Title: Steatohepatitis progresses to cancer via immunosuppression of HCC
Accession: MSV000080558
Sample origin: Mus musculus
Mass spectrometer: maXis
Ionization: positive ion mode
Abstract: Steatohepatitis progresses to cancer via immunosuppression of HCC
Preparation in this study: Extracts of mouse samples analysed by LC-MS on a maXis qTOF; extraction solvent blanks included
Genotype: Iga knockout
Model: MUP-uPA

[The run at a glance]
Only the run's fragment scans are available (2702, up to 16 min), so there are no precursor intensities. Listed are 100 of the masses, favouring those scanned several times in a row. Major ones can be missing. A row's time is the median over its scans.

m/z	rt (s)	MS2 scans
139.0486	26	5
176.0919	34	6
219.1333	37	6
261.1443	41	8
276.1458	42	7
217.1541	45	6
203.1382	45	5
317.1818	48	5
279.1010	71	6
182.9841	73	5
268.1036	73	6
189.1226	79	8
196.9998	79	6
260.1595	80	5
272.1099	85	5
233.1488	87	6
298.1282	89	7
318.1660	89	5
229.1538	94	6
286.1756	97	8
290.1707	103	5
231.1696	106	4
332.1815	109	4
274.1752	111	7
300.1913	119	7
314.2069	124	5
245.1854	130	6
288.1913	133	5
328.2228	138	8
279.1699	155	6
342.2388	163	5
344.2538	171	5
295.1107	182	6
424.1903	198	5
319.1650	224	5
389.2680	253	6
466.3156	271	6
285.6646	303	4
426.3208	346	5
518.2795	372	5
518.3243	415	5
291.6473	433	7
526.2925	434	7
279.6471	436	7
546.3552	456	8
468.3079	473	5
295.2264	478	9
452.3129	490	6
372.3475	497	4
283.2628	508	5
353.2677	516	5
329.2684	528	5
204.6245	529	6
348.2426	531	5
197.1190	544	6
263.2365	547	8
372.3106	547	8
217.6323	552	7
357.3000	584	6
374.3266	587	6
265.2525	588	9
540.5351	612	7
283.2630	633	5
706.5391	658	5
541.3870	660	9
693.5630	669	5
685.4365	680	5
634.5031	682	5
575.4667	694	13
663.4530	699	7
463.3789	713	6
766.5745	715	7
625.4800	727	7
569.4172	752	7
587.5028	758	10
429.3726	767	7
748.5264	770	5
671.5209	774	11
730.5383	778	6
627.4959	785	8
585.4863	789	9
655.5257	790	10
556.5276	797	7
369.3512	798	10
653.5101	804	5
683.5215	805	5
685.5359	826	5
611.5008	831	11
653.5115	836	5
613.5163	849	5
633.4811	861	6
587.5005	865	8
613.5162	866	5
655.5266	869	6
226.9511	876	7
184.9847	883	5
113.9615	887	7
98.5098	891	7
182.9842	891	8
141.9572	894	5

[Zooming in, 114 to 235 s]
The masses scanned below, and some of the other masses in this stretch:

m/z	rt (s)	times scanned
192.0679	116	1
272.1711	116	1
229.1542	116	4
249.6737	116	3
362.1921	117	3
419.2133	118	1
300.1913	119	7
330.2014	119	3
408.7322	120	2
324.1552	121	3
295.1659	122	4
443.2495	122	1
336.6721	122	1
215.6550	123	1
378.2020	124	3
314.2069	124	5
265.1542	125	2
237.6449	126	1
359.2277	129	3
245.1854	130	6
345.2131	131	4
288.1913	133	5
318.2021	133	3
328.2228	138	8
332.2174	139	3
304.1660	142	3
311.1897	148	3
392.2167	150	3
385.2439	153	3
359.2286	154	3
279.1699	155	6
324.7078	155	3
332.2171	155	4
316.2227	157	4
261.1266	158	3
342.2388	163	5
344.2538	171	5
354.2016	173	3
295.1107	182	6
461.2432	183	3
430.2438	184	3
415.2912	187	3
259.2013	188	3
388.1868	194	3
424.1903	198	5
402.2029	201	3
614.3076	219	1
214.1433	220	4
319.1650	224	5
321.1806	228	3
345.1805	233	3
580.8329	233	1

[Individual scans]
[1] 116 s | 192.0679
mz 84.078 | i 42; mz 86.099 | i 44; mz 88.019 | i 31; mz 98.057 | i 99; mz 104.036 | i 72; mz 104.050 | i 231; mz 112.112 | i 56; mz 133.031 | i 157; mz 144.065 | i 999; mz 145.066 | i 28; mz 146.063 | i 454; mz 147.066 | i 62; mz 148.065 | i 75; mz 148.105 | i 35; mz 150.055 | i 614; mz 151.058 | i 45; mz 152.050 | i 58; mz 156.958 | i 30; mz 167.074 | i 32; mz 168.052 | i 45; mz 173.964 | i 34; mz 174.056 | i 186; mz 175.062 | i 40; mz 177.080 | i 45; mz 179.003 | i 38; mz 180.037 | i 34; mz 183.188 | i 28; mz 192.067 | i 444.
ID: [M+H]+ of C7H13NO3S, probably N-acetyl-dl-methionine, CSCCC(NC(C)=O)C(=O)O. A better scan would help confirm this. (p = 0.85).
Peaks:
  104.050 = C7H6N+
  112.112 = C7H14N+
  133.031 = C5H9O2S+ (*C(CCSC)C(=O)O)
  144.065 = C6H10NO3+
  146.063 = C6H12NOS+
  192.067 = C7H14NO3S+ (precursor)
Candidates for C7H13NO3S [M+H]+, with the chance of each:
  N-acetyl-dl-methionine, CSCCC(NC(C)=O)C(=O)O, p=85%
  something else, p=15%

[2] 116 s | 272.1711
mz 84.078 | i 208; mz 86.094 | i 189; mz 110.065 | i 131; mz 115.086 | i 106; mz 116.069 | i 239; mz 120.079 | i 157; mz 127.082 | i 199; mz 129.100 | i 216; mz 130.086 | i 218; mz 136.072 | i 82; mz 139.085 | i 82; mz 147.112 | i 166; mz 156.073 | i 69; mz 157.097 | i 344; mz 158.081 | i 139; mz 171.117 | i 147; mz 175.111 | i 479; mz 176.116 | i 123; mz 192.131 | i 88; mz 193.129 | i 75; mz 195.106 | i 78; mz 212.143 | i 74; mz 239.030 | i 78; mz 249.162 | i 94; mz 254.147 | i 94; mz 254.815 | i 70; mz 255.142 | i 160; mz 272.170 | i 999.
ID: Fragments with one fitting formula: 147.112 C6H15N2O2+, 115.086 C5H11N2O+.

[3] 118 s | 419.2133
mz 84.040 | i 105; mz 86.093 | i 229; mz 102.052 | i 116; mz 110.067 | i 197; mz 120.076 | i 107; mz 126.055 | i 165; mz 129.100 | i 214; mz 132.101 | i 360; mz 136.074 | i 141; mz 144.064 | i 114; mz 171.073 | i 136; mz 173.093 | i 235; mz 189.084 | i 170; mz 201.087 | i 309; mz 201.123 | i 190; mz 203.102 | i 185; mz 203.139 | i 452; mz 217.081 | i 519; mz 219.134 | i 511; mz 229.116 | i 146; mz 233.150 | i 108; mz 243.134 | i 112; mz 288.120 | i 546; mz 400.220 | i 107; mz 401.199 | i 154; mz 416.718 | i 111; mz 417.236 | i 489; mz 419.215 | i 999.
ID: Losses from the precursor: H2O to 401.199. Fragments with one fitting formula: 126.055 C6H8NO2+.

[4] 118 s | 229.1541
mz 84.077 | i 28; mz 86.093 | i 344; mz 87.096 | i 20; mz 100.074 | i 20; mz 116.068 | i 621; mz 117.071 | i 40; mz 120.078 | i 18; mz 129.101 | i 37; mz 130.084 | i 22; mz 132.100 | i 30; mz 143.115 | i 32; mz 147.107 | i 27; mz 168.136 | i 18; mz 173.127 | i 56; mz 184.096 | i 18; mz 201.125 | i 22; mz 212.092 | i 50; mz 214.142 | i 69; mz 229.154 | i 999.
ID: Composition C11H21N2O3+; not identified further. A better scan would help confirm this.

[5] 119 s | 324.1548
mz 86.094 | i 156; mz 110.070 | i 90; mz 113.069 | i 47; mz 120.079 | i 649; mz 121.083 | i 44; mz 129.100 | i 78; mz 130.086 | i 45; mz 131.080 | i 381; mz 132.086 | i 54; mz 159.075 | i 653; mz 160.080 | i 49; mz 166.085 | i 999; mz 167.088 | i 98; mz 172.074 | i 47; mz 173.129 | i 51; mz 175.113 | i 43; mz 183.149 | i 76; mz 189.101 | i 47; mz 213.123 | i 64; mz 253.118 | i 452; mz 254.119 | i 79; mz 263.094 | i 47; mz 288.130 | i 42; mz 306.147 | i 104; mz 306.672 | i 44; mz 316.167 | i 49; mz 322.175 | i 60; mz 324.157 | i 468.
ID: C15H22N3O5+; most likely C15H21N3O5 as [M+H]+. No structure assigned. A better scan would help confirm this. (p = 0.92).
Peaks:
  110.070 = C5H8N3+
  113.069 = C5H9N2O+
  130.086 = C6H12NO2+
  159.075 = C6H11N2O3+
  166.085 = C9H12NO2+
  172.074 = C11H10NO+
  173.129 = C8H17N2O2+
  183.149 = C10H19N2O+
  189.101 = C11H13N2O+
  213.123 = C10H17N2O3+
  253.118 = C12H17N2O4+
  324.157 = C15H22N3O5+ (precursor)
Candidates for C15H21N3O5 [M+H]+, with the chance of each:
  Ala-Ser-Phe, CC(N)C(=O)NC(CO)C(=O)NC(Cc1ccccc1)C(=O)O, p=44%
  something else, p=56%

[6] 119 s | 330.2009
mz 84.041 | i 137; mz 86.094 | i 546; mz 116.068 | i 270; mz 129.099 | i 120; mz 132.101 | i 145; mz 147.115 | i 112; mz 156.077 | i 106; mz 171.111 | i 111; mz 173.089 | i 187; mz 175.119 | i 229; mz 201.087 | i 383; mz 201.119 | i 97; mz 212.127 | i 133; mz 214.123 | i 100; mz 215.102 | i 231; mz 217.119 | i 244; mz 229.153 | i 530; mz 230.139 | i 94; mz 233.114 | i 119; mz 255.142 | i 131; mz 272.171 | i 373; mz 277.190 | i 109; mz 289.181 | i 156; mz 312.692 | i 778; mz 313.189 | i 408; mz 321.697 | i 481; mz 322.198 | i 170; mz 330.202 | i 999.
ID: Best ion formula, uncertain: C15H28N3O5+. A better scan would help confirm this.

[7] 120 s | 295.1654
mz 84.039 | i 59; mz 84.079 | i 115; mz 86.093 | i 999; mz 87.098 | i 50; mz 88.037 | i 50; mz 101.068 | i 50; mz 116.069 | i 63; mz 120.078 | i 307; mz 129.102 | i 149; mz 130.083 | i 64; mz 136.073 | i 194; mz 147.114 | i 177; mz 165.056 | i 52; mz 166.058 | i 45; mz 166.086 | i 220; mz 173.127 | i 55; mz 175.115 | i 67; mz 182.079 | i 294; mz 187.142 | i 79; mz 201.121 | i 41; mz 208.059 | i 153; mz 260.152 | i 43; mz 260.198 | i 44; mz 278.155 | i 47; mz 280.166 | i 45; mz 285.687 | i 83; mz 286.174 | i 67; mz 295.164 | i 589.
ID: C15H23N2O4+; most likely C15H22N2O4 as [M+H]+. No structure assigned. A better scan would help confirm this. (p = 0.89).
Peaks:
  129.102 = C6H13N2O+
  166.086 = C9H12NO2+
  173.127 = C8H17N2O2+
  182.079 = C9H12NO3+
  201.121 = C9H17N2O3+
  208.059 = C10H10NO4+
  295.164 = C15H23N2O4+ (precursor)

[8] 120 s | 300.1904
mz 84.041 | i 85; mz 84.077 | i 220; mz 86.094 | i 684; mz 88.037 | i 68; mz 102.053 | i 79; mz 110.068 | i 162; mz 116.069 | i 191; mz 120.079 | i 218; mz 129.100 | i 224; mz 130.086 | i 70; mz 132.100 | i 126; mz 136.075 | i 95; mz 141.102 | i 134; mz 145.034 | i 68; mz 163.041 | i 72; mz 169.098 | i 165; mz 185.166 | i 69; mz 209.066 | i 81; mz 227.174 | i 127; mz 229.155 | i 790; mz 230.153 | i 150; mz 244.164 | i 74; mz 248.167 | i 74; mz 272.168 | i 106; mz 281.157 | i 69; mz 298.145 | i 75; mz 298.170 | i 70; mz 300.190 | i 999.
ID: Best ion formula, uncertain: C14H26N3O4+. A better scan would help confirm this.

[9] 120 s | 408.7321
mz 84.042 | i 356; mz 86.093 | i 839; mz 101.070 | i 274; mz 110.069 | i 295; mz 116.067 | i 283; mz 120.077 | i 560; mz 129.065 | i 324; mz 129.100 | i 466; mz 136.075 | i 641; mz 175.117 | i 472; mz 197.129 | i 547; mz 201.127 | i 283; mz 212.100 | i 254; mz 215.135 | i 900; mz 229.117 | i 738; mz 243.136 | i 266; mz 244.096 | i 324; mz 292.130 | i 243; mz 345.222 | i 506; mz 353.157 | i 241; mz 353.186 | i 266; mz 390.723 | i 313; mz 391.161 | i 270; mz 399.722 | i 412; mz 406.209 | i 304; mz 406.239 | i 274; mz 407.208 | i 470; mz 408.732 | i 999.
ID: Fragments with one fitting formula: 129.065 C5H9N2O2+, 101.070 C4H9N2O+.

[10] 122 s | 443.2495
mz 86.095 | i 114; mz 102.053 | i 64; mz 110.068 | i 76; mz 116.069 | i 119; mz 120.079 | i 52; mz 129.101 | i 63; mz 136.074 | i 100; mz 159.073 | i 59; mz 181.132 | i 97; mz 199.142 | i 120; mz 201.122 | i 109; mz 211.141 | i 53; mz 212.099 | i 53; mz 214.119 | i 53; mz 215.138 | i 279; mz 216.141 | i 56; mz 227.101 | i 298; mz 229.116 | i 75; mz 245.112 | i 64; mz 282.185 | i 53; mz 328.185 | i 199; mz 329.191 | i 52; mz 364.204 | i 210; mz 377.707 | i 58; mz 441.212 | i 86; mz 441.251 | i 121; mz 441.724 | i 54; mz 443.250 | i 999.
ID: Best ion formula, uncertain: C20H35N4O7+. (p = 0.56).
Peaks:
  86.095 = C5H12N+
  129.101 = C6H13N2O+
  181.132 = C10H17N2O+
  199.142 = C10H19N2O2+
  201.122 = C9H17N2O3+
  215.138 = C10H19N2O3+
  227.101 = C10H15N2O4+
  229.116 = C10H17N2O4+
  245.112 = C10H17N2O5+
  282.185 = C19H24NO+
  328.185 = C15H26N3O5+
  364.204 = C15H30N3O7+
  443.250 = C20H35N4O7+ (precursor)

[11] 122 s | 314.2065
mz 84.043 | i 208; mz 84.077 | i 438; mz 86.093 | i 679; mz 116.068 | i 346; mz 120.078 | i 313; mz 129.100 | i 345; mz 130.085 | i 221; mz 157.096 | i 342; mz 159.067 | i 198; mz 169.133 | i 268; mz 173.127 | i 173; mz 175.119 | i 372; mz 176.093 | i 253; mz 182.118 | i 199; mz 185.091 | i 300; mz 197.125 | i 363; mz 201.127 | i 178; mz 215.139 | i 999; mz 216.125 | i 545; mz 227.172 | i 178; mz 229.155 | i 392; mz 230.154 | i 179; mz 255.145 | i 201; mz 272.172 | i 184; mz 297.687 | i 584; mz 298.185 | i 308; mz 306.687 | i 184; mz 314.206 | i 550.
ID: Best ion formula, uncertain: C15H28N3O4+. A better scan would help confirm this. (p = 0.82).
Peaks:
  130.085 = C6H12NO2+
  157.096 = C7H13N2O2+
  159.067 = C10H9NO+•
  169.133 = C9H17N2O+
  173.127 = C8H17N2O2+
  185.091 = C8H13N2O3+
  201.127 = C14H17O+
  215.139 = C10H19N2O3+
  216.125 = C13H16N2O+•
  229.155 = C14H19N3+•
  255.145 = C13H21NO4+•
  298.185 = C15H26N2O4+•
  314.206 = C15H28N3O4+ (precursor)

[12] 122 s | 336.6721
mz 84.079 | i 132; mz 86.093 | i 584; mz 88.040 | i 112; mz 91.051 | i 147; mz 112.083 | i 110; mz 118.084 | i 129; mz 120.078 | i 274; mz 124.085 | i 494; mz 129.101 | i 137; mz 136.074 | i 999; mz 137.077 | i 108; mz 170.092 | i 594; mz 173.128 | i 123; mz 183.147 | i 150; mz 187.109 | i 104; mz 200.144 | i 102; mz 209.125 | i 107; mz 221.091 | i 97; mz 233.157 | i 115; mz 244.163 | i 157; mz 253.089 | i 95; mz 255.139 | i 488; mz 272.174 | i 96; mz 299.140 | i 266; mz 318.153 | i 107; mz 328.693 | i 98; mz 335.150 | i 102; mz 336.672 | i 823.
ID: Fragments with one fitting formula: 88.040 C3H6NO2+, 84.079 C5H10N+.

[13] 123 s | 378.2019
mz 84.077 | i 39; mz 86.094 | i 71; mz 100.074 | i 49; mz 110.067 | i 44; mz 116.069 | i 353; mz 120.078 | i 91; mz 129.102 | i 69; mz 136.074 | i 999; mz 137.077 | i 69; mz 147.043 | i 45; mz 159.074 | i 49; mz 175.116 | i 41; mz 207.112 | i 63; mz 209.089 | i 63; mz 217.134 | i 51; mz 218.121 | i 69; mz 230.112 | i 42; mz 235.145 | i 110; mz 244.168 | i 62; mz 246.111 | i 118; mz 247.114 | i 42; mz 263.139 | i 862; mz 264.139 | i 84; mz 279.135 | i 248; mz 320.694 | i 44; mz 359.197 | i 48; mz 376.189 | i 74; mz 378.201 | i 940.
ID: Tentatively Val-Tyr-Pro, CC(C)C(N)C(=O)NC(Cc1ccc(O)cc1)C(=O)N1CCCC1C(=O)O or a related isomer (C19H27N3O5, [M+H]+). (p = 0.52). Likely class: Carboxylic acids and derivatives.
Peaks:
  116.069 = C5H10NO2+
  129.102 = C6H13N2O+
  136.074 = C8H10NO+
  147.043 = C9H7O2+
  207.112 = C11H15N2O2+
  230.112 = C9H16N3O4+
  244.168 = C16H22NO+
  246.111 = C14H16NO3+
  263.139 = C14H19N2O3+
  279.135 = C17H17N3O+•
  378.201 = C19H28N3O5+ (precursor)
Candidates for C19H27N3O5 [M+H]+, with the chance of each:
  Val-Tyr-Pro, CC(C)C(N)C(=O)NC(Cc1ccc(O)cc1)C(=O)N1CCCC1C(=O)O, p=13%
  NCCCCC(=O)NC(Cc1ccc(O)cc1)C(=O)N1CCCC1C(=O)O (in silico), p=11%
  Tyr-Val-Pro, CC(C)C(NC(=O)C(N)Cc1ccc(O)cc1)C(=O)N1CCCC1C(=O)O, p=7%
  something else, p=69%

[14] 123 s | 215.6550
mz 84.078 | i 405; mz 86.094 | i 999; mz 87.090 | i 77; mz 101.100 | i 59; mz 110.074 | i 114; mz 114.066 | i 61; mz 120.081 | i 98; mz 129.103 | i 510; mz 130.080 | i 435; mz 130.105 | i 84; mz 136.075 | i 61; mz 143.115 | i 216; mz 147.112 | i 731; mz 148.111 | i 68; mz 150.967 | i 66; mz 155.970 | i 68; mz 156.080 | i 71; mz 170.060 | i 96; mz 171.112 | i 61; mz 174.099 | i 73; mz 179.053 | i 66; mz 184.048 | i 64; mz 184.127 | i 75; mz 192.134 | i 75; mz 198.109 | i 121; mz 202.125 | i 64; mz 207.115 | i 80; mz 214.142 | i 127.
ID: No confident match or formula.

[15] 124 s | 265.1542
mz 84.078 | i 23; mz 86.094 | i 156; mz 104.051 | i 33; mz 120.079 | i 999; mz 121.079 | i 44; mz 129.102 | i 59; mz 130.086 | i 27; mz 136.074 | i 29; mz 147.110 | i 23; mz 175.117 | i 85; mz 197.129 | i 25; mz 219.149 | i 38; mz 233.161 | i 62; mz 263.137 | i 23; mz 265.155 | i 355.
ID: Composition C14H21N2O3+; not identified further. A better scan would help confirm this.

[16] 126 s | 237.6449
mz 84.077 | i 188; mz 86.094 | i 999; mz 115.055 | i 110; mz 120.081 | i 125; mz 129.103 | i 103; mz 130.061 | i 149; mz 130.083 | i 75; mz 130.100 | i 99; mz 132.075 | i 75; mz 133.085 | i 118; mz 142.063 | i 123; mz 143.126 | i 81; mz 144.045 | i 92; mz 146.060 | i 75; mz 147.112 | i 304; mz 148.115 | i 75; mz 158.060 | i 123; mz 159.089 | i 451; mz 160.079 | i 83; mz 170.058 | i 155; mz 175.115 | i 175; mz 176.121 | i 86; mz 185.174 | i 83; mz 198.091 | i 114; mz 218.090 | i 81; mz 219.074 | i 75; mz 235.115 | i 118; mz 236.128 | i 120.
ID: Unknown.

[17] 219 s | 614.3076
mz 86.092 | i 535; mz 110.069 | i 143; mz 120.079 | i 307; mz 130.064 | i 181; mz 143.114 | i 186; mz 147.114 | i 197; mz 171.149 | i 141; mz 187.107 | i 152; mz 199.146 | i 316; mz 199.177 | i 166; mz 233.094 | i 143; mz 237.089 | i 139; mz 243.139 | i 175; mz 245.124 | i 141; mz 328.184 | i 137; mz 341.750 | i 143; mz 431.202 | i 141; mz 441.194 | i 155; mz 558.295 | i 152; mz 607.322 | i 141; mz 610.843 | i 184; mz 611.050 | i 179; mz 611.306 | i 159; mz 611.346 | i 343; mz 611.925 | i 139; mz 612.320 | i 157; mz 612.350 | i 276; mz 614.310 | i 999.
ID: Fragments with one fitting formula: 171.149 C9H19N2O+, 130.064 C9H8N+. Often a marker: 130.064 (indole methylene); isomers are possible.

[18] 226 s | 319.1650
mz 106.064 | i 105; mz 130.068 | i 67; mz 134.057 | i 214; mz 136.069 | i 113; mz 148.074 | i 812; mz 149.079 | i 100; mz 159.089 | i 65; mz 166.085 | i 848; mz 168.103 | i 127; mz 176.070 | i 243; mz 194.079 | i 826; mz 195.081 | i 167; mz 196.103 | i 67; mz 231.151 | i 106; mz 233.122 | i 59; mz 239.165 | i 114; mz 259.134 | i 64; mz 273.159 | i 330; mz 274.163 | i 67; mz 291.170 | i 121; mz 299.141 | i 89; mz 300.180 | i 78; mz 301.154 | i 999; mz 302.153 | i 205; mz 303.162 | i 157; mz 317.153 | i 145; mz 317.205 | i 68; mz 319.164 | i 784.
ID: C17H23N2O4+; most likely C17H22N2O4 as [M+H]+. No structure assigned. (p = 0.91).
Peaks:
  106.064 = C7H8N+
  148.074 = C9H10NO+
  166.085 = C9H12NO2+
  176.070 = C10H10NO2+
  194.079 = C10H12NO3+
  273.159 = C16H21N2O2+
  291.170 = C16H23N2O3+
  301.154 = C17H21N2O3+
  319.164 = C17H23N2O4+ (precursor)

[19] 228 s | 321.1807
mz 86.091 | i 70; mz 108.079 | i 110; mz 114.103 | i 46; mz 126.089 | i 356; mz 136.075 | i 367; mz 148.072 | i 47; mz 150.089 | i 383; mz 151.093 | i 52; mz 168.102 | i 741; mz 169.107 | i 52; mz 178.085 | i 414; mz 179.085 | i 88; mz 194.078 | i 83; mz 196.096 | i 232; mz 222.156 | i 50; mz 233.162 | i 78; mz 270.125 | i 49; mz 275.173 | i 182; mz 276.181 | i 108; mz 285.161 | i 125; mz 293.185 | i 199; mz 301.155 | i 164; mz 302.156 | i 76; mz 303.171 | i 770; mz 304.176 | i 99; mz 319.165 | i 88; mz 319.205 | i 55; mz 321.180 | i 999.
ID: C17H25N2O4+; most likely C17H24N2O4 as [M+H]+. No structure assigned. (p = 0.93).
Peaks:
  108.079 = C7H10N+
  136.075 = C8H10NO+
  168.102 = C9H14NO2+
  178.085 = C10H12NO2+
  179.085 = C14H11+
  196.096 = C10H14NO3+
  275.173 = C16H23N2O2+
  276.181 = C16H24N2O2+•
  293.185 = C16H25N2O3+
  303.171 = C17H23N2O3+
  321.180 = C17H25N2O4+ (precursor)

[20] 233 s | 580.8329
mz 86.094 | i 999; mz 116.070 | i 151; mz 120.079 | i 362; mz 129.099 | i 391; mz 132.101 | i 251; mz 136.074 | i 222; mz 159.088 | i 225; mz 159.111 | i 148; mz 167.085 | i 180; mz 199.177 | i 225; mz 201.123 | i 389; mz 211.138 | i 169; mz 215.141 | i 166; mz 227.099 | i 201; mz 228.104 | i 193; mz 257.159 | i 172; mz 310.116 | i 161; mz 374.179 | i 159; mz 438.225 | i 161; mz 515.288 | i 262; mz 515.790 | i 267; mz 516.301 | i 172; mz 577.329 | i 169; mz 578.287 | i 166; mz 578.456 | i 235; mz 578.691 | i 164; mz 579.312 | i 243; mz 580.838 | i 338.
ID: Fragments with one fitting formula: 116.070 C5H10NO2+.

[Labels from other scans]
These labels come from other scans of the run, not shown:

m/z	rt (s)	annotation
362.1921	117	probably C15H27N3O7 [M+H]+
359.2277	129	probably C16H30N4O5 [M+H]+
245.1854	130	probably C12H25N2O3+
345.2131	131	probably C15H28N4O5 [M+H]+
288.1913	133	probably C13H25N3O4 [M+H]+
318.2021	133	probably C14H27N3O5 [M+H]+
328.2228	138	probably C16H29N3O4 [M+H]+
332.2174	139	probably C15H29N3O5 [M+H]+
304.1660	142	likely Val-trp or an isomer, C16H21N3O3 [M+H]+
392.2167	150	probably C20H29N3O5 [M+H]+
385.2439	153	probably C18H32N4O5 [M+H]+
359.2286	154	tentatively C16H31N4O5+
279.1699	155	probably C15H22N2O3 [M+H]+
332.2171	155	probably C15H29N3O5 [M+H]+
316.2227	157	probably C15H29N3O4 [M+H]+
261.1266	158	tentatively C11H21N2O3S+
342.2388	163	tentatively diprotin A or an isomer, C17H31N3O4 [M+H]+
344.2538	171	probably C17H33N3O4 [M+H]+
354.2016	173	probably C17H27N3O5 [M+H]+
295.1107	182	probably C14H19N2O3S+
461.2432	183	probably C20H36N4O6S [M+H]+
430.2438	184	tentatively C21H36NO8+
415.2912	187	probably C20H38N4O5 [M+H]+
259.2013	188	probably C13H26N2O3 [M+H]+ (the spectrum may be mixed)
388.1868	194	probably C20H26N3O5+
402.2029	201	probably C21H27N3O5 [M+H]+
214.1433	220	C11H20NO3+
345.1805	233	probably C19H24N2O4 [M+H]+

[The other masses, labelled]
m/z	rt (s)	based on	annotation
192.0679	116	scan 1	likely N-acetyl-dl-methionine, C7H13NO3S [M+H]+
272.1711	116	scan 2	no label
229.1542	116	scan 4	probably C11H21N2O3+
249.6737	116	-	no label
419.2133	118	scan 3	no label
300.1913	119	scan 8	tentatively C14H26N3O4+
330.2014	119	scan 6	tentatively C15H28N3O5+
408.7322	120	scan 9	no label
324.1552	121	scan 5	probably C15H21N3O5 [M+H]+
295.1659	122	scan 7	probably C15H22N2O4 [M+H]+
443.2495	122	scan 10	tentatively C20H35N4O7+
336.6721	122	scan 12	no label
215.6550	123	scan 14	no label
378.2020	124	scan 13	tentatively Val-Tyr-Pro or an isomer, C19H27N3O5 [M+H]+
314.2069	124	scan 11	tentatively C15H28N3O4+
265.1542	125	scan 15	probably C14H21N2O3+
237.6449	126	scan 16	no label
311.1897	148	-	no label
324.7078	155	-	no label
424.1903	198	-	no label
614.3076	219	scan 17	no label
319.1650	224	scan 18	probably C17H22N2O4 [M+H]+
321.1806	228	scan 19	probably C17H24N2O4 [M+H]+
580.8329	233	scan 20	no label